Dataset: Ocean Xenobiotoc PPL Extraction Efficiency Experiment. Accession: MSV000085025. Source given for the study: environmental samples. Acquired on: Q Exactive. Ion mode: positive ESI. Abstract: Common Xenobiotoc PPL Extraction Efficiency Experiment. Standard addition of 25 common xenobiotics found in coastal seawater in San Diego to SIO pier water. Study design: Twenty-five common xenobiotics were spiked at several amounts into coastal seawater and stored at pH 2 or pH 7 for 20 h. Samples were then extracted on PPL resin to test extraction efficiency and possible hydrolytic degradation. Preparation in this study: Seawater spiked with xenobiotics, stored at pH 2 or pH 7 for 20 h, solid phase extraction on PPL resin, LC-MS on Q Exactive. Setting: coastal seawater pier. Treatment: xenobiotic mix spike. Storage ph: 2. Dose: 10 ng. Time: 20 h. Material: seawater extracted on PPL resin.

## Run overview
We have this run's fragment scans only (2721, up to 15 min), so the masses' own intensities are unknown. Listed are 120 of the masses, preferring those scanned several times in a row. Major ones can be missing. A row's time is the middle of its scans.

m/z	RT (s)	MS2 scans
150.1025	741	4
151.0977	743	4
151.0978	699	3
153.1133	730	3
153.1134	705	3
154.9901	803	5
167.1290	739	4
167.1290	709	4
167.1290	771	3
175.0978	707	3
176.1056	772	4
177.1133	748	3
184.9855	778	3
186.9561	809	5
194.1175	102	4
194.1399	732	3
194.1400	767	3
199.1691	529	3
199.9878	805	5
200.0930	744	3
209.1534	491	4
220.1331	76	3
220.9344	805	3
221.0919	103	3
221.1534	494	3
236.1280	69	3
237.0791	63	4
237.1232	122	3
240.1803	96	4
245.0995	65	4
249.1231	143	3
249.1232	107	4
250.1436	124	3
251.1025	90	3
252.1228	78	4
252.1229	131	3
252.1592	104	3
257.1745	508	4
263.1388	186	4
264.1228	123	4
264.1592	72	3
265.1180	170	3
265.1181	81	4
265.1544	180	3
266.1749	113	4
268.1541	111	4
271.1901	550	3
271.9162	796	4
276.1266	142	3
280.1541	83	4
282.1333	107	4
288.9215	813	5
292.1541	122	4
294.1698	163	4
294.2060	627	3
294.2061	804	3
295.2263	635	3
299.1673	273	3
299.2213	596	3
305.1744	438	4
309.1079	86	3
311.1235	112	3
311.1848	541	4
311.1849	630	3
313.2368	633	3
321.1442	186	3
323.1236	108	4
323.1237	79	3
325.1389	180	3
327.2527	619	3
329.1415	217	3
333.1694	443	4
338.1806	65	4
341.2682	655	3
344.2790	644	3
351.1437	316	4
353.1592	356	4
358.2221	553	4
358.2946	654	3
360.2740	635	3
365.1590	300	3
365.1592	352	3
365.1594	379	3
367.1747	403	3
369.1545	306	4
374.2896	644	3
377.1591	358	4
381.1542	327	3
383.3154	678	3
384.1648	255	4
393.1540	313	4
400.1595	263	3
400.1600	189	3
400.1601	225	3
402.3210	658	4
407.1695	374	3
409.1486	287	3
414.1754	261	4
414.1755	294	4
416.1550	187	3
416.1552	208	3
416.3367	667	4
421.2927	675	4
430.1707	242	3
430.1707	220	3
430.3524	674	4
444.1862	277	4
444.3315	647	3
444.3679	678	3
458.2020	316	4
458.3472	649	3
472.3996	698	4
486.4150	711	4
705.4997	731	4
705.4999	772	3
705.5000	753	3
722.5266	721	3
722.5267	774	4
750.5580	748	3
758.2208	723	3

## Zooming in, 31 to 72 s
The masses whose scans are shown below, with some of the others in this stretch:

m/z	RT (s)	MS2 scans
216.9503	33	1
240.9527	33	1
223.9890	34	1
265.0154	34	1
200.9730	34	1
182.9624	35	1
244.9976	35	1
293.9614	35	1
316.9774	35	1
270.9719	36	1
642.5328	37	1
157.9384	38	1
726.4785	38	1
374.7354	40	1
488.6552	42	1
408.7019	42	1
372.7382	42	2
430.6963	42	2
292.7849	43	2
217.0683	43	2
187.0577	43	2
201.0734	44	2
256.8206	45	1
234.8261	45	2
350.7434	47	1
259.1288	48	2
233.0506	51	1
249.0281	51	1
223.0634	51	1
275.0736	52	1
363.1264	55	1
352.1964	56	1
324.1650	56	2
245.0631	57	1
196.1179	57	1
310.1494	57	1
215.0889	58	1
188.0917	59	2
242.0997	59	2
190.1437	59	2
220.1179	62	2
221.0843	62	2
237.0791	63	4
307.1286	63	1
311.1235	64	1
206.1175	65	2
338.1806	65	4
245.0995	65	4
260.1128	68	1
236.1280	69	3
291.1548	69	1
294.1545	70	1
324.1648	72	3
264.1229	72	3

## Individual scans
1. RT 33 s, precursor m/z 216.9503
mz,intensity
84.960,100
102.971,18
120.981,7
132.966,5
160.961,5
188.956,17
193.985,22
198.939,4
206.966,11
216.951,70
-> Reads as inorganic or metal-containing ion.

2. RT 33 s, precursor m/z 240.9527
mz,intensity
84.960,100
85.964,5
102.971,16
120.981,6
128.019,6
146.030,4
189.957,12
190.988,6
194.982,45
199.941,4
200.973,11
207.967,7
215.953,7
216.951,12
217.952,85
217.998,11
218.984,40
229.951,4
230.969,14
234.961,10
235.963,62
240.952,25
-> Reads as inorganic or metal-containing ion.

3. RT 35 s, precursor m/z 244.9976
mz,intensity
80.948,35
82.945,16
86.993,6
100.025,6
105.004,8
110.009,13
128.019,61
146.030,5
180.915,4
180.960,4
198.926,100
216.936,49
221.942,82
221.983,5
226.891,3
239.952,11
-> Reads as inorganic or metal-containing ion.

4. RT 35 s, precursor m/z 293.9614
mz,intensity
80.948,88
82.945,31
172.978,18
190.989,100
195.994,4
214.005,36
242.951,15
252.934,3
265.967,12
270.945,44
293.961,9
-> Reads as inorganic or metal-containing ion.

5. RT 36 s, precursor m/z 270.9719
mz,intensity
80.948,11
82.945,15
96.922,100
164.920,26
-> Reads as inorganic or metal-containing ion.

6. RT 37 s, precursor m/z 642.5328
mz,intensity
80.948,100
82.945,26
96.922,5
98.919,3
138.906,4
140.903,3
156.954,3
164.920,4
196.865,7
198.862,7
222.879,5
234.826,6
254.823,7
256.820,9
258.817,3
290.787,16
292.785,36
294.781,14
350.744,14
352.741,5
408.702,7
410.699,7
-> Reads as inorganic or metal-containing ion.

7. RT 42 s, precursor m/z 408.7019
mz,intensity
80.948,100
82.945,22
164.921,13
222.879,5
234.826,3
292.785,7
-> Reads as inorganic or metal-containing ion.

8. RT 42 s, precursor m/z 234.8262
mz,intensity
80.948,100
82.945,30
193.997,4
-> Reads as inorganic or metal-containing ion.

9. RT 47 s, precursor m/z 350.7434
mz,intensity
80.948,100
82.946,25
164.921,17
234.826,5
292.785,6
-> Reads as inorganic or metal-containing ion.

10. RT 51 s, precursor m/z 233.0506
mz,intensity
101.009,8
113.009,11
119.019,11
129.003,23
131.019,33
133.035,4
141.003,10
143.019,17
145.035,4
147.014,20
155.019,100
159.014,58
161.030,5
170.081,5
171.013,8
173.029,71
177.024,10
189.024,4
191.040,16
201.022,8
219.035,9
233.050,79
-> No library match. Formula: undetermined. Neutral losses: C2H2O to 191.040, C2H4O2 to 173.029.

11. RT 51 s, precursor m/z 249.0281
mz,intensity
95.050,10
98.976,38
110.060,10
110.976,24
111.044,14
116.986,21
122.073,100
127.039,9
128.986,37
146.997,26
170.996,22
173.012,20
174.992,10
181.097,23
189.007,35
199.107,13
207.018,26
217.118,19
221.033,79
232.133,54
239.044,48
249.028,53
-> Reads as calcium adduct ion (CaC7H13O7+). A better scan would help confirm this.

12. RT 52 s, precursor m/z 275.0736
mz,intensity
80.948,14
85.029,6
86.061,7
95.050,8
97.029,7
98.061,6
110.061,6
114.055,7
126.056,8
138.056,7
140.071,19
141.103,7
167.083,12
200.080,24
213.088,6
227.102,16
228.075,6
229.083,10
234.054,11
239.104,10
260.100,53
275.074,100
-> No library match. Formula: undetermined. Fragments with one fitting formula: 140.071 C7H10NO2+, 114.055 C5H8NO2+.

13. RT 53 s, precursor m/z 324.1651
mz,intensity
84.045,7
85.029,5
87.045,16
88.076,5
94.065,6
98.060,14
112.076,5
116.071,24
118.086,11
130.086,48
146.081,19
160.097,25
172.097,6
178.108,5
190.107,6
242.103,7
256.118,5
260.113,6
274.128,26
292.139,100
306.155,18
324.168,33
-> C13H26NO8+; most likely C13H25NO8 as [M+H]+. No structure assigned.
Fragment ions:
- 324.168 precursor
- 306.155 C13H24NO7+ loss of H2O
- 292.139 C12H22NO7+ loss of CH4O
- 274.128 C12H20NO6+
- 260.113 C11H18NO6+
- 256.118 C12H18NO5+
- 242.103 C11H16NO5+
- 190.107 C8H16NO4+ loss of C5H10O4
- 178.108 C7H16NO4+ loss of C6H10O4
- 172.097 C8H14NO3+ loss of C5H12O5
- 160.097 C7H14NO3+ loss of C6H12O5
- 146.081 C6H12NO3+ loss of C7H14O5
- 130.086 C6H12NO2+ loss of C7H14O6
- 118.086 C5H12NO2+
- 116.071 C5H10NO2+
- 112.076 C6H10NO+
- 98.060 C5H8NO+
- 94.065 C6H8N+
- 88.076 C4H10NO+
- 87.045 C4H7O2+
- 85.029 C4H5O2+
- 84.045 C4H6NO+

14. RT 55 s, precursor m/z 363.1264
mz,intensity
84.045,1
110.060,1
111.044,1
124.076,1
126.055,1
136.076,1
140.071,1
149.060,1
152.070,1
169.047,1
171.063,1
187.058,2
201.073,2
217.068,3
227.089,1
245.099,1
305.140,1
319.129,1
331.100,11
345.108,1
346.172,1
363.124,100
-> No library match. Formula: undetermined. Fragments with one fitting formula: 140.071 C7H10NO2+, 136.076 C8H10NO+, 126.055 C6H8NO2+, 124.076 C7H10NO+, 111.044 C6H7O2+, 110.060 C6H8NO+, 84.045 C4H6NO+.

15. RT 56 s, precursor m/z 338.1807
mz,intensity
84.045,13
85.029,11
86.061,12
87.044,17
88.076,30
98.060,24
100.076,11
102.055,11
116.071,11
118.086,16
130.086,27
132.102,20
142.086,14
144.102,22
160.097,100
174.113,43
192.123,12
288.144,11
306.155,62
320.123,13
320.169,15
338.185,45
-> The ion is C14H28NO8+.
Fragment ions:
- 338.185 precursor
- 306.155 C13H24NO7+ loss of CH4O
- 288.144 C13H22NO6+
- 192.123 C8H18NO4+ loss of C6H10O4
- 174.113 C8H16NO3+ loss of C6H12O5
- 160.097 C7H14NO3+ loss of C7H14O5
- 144.102 C7H14NO2+ loss of C7H14O6
- 142.086 C7H12NO2+ loss of C7H16O6
- 132.102 C6H14NO2+
- 130.086 C6H12NO2+
- 118.086 C5H12NO2+
- 116.071 C5H10NO2+
- 102.055 C4H8NO2+
- 100.076 C5H10NO+
- 98.060 C5H8NO+
- 88.076 C4H10NO+
- 87.044 C4H7O2+
- 86.061 C4H8NO+
- 85.029 C4H5O2+
- 84.045 C4H6NO+

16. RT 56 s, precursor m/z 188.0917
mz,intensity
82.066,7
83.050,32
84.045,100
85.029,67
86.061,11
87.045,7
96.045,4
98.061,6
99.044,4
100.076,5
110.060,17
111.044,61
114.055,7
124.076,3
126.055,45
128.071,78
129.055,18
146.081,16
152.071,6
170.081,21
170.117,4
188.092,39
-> The ion is C8H14NO4+. May be an in-source fragment.
Fragment ions:
- 188.092 precursor
- 170.081 C8H12NO3+ loss of H2O
- 152.071 C8H10NO2+ loss of 2 H2O
- 146.081 C6H12NO3+ loss of C2H2O
- 129.055 C6H9O3+ loss of C2H5NO
- 128.071 C6H10NO2+ loss of C2H4O2
- 126.055 C6H8NO2+ loss of C2H6O2
- 114.055 C5H8NO2+ loss of C3H6O2
- 111.044 C6H7O2+ loss of C2H7NO2
- 110.060 C6H8NO+ loss of C2H6O3
- 100.076 C5H10NO+ loss of C3H4O3
- 98.061 C5H8NO+ loss of C3H6O3
- 87.045 C4H7O2+ loss of C4H7NO2
- 86.061 C4H8NO+ loss of C4H6O3
- 85.029 C4H5O2+ loss of C4H9NO2
- 84.045 C4H6NO+ loss of C4H8O3
- 83.050 C5H7O+ loss of C3H7NO3
- 82.066 C5H8N+ loss of C3H6O4

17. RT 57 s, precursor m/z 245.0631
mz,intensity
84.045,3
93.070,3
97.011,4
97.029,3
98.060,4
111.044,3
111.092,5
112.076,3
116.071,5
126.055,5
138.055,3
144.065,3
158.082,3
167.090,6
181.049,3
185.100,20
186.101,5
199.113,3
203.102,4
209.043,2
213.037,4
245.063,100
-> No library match. Formula: undetermined. Neutral losses: CH4O to 213.037, 2 H2O to 209.043. Fragments with one fitting formula: 138.055 C7H8NO2+, 126.055 C6H8NO2+, 98.060 C5H8NO+, 93.070 C7H9+.

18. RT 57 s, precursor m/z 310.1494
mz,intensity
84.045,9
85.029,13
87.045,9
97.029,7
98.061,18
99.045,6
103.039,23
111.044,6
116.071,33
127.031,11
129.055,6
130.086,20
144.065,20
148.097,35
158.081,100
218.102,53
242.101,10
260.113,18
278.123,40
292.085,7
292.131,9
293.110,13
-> C12H24NO8+; most likely C12H23NO8 as [M+H]+. No structure assigned.
Ranked candidates for C12H23NO8 [M+H]+:
- COC1OC(CC2(CO)NCC(O)C2O)C(O)C(O)C1O, p=0.07
- COC1OC(CN2CC(O)C(O)C2CO)C(O)C(O)C1O, p=0.05
- other, p=0.88
Fragment ions:
- 278.123 C11H20NO7+ loss of CH4O
- 260.113 C11H18NO6+
- 218.102 C9H16NO5+ loss of C3H8O3
- 158.081 C7H12NO3+ loss of C5H12O5
- 148.097 C6H14NO3+ loss of C6H10O5
- 144.065 C6H10NO3+ loss of C6H14O5
- 130.086 C6H12NO2+ loss of C6H12O6
- 129.055 C6H9O3+ loss of C6H15NO5
- 116.071 C5H10NO2+ loss of C7H14O6
- 111.044 C6H7O2+
- 103.039 C4H7O3+
- 99.045 C5H7O2+
- 98.061 C5H8NO+
- 97.029 C5H5O2+
- 87.045 C4H7O2+
- 85.029 C4H5O2+
- 84.045 C4H6NO+

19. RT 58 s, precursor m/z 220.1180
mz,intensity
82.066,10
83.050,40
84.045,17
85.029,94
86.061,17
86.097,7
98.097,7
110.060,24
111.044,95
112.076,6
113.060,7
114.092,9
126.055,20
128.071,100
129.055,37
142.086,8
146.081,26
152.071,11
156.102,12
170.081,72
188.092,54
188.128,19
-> C9H18NO5+; most likely C9H17NO5 as [M+H]+. No structure assigned.
Fragment ions:
- 188.092 C8H14NO4+ loss of CH4O
- 170.081 C8H12NO3+
- 156.102 C8H14NO2+ loss of CH2O2 + H2O
- 152.071 C8H10NO2+
- 146.081 C6H12NO3+ loss of C3H6O2
- 142.086 C7H12NO2+ loss of C2H6O3
- 129.055 C6H9O3+ loss of C3H9NO2
- 128.071 C6H10NO2+ loss of C3H8O3
- 126.055 C6H8NO2+
- 114.092 C6H12NO+ loss of C3H6O4
- 113.060 C6H9O2+ loss of C3H9NO3
- 112.076 C6H10NO+ loss of C3H8O4
- 111.044 C6H7O2+
- 110.060 C6H8NO+
- 98.097 C6H12N+ loss of C3H6O5
- 86.097 C5H12N+ loss of C4H6O5
- 86.061 C4H8NO+ loss of C5H10O4
- 85.029 C4H5O2+ loss of C5H13NO3
- 84.045 C4H6NO+ loss of C5H12O4
- 83.050 C5H7O+ loss of C4H11NO4
- 82.066 C5H8N+ loss of C4H10O5

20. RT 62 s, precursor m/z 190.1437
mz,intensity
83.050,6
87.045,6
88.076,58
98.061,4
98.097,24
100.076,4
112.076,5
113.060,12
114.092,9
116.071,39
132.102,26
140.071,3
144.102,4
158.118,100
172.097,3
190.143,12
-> C9H20NO3+; most likely C9H19NO3 as [M+H]+. No structure assigned.
Fragment ions:
- 190.143 precursor
- 158.118 C8H16NO2+ loss of CH4O
- 132.102 C6H14NO2+ loss of C3H6O
- 116.071 C5H10NO2+ loss of C4H10O
- 114.092 C6H12NO+ loss of C3H8O2
- 113.060 C6H9O2+
- 112.076 C6H10NO+
- 100.076 C5H10NO+ loss of C4H10O2
- 98.097 C6H12N+ loss of C3H8O3
- 88.076 C4H10NO+ loss of C5H10O2
- 87.045 C4H7O2+ loss of C5H13NO
- 83.050 C5H7O+

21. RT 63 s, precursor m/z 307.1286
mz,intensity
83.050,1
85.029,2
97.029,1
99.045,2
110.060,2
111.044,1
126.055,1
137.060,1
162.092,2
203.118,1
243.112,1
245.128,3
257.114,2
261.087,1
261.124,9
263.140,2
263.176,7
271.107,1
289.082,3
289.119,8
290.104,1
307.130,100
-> C15H19N2O5+; most likely C15H18N2O5 as [M+H]+. No structure assigned.
Fragment ions:
- 307.130 precursor
- 290.104 C15H16NO5+ loss of NH3
- 289.119 C15H17N2O4+ loss of H2O
- 263.140 C14H19N2O3+ loss of CO2
- 261.124 C14H17N2O3+ loss of CH2O2
- 261.087 C13H13N2O4+ loss of C2H6O
- 257.114 C11H17N2O5+ loss of C4H2
- 245.128 C14H17N2O2+ loss of CH2O3
- 243.112 C11H17NO5+•
- 203.118 C12H15N2O+ loss of C3H4O4
- 162.092 C10H12NO+ loss of C5H7NO4
- 137.060 C8H9O2+ loss of C7H10N2O3
- 126.055 C6H8NO2+ loss of C9H11NO3
- 111.044 C6H7O2+ loss of C9H12N2O3
- 110.060 C6H8NO+ loss of C9H11NO4
- 99.045 C5H7O2+
- 97.029 C5H5O2+
- 85.029 C4H5O2+
- 83.050 C5H7O+

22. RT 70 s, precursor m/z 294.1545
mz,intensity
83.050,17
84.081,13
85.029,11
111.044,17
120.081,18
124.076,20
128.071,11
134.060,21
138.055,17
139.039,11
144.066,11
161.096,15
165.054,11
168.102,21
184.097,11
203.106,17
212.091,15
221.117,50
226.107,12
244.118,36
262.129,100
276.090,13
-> C12H24NO7+; most likely C12H23NO7 as [M+H]+. No structure assigned.
Fragment ions:
- 262.129 C11H20NO6+ loss of CH4O
- 244.118 C11H18NO5+
- 226.107 C11H16NO4+
- 184.097 C9H14NO3+
- 168.102 C9H14NO2+
- 165.054 C9H9O3+
- 161.096 C11H13O+
- 144.066 C6H10NO3+ loss of C6H14O4
- 139.039 C7H7O3+
- 138.055 C7H8NO2+
- 134.060 C8H8NO+
- 128.071 C6H10NO2+ loss of C6H14O5
- 124.076 C7H10NO+
- 120.081 C8H10N+
- 111.044 C6H7O2+
- 85.029 C4H5O2+
- 84.081 C5H10N+
- 83.050 C5H7O+

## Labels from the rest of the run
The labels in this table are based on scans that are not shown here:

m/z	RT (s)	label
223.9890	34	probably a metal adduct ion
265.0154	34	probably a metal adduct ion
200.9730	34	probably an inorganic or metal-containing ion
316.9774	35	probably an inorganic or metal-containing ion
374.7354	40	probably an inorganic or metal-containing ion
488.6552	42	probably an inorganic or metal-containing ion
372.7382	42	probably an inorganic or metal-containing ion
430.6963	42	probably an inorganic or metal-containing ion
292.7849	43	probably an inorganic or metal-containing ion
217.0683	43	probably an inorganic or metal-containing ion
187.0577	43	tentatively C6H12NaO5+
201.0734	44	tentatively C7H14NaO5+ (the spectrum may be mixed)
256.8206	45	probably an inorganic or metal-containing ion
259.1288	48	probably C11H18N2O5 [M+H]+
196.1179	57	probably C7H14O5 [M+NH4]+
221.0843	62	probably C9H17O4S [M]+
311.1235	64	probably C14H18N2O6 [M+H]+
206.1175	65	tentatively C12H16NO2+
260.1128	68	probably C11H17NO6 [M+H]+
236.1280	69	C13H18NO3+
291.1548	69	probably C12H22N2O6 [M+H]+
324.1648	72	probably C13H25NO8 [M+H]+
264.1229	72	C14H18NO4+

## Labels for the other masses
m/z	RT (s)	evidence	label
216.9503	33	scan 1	probably an inorganic or metal-containing ion
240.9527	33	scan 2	probably an inorganic or metal-containing ion
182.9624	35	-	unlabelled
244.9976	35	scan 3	probably an inorganic or metal-containing ion
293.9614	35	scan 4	probably an inorganic or metal-containing ion
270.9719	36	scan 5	probably an inorganic or metal-containing ion
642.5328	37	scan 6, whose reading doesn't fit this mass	unlabelled
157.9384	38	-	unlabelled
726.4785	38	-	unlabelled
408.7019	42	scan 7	probably an inorganic or metal-containing ion
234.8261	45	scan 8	probably an inorganic or metal-containing ion
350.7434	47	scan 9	probably an inorganic or metal-containing ion
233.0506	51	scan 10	unlabelled
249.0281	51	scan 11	probably a calcium adduct ion
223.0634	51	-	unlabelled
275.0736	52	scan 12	unlabelled
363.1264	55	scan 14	unlabelled
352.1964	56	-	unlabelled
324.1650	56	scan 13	probably C13H25NO8 [M+H]+
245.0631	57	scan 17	unlabelled
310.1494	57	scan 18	probably C12H23NO8 [M+H]+
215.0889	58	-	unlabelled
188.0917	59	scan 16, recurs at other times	C8H14NO4+ (perhaps background, or a peak's tail)
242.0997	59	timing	probably [M+Na]+ of the molecule that gives 220.1179 (C9H17NO5)
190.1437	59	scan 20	probably C9H19NO3 [M+H]+
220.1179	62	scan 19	probably C9H17NO5 [M+H]+
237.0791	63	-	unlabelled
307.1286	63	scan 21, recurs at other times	probably C15H18N2O5 [M+H]+ (perhaps background, or a peak's tail)
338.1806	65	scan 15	C14H28NO8+
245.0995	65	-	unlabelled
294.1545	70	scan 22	probably C12H23NO7 [M+H]+

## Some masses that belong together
- At 62 s, 2 masses probably come from one molecule, C9H17NO5: 220.1179 [M+H]+ and 242.0997 [M+Na]+.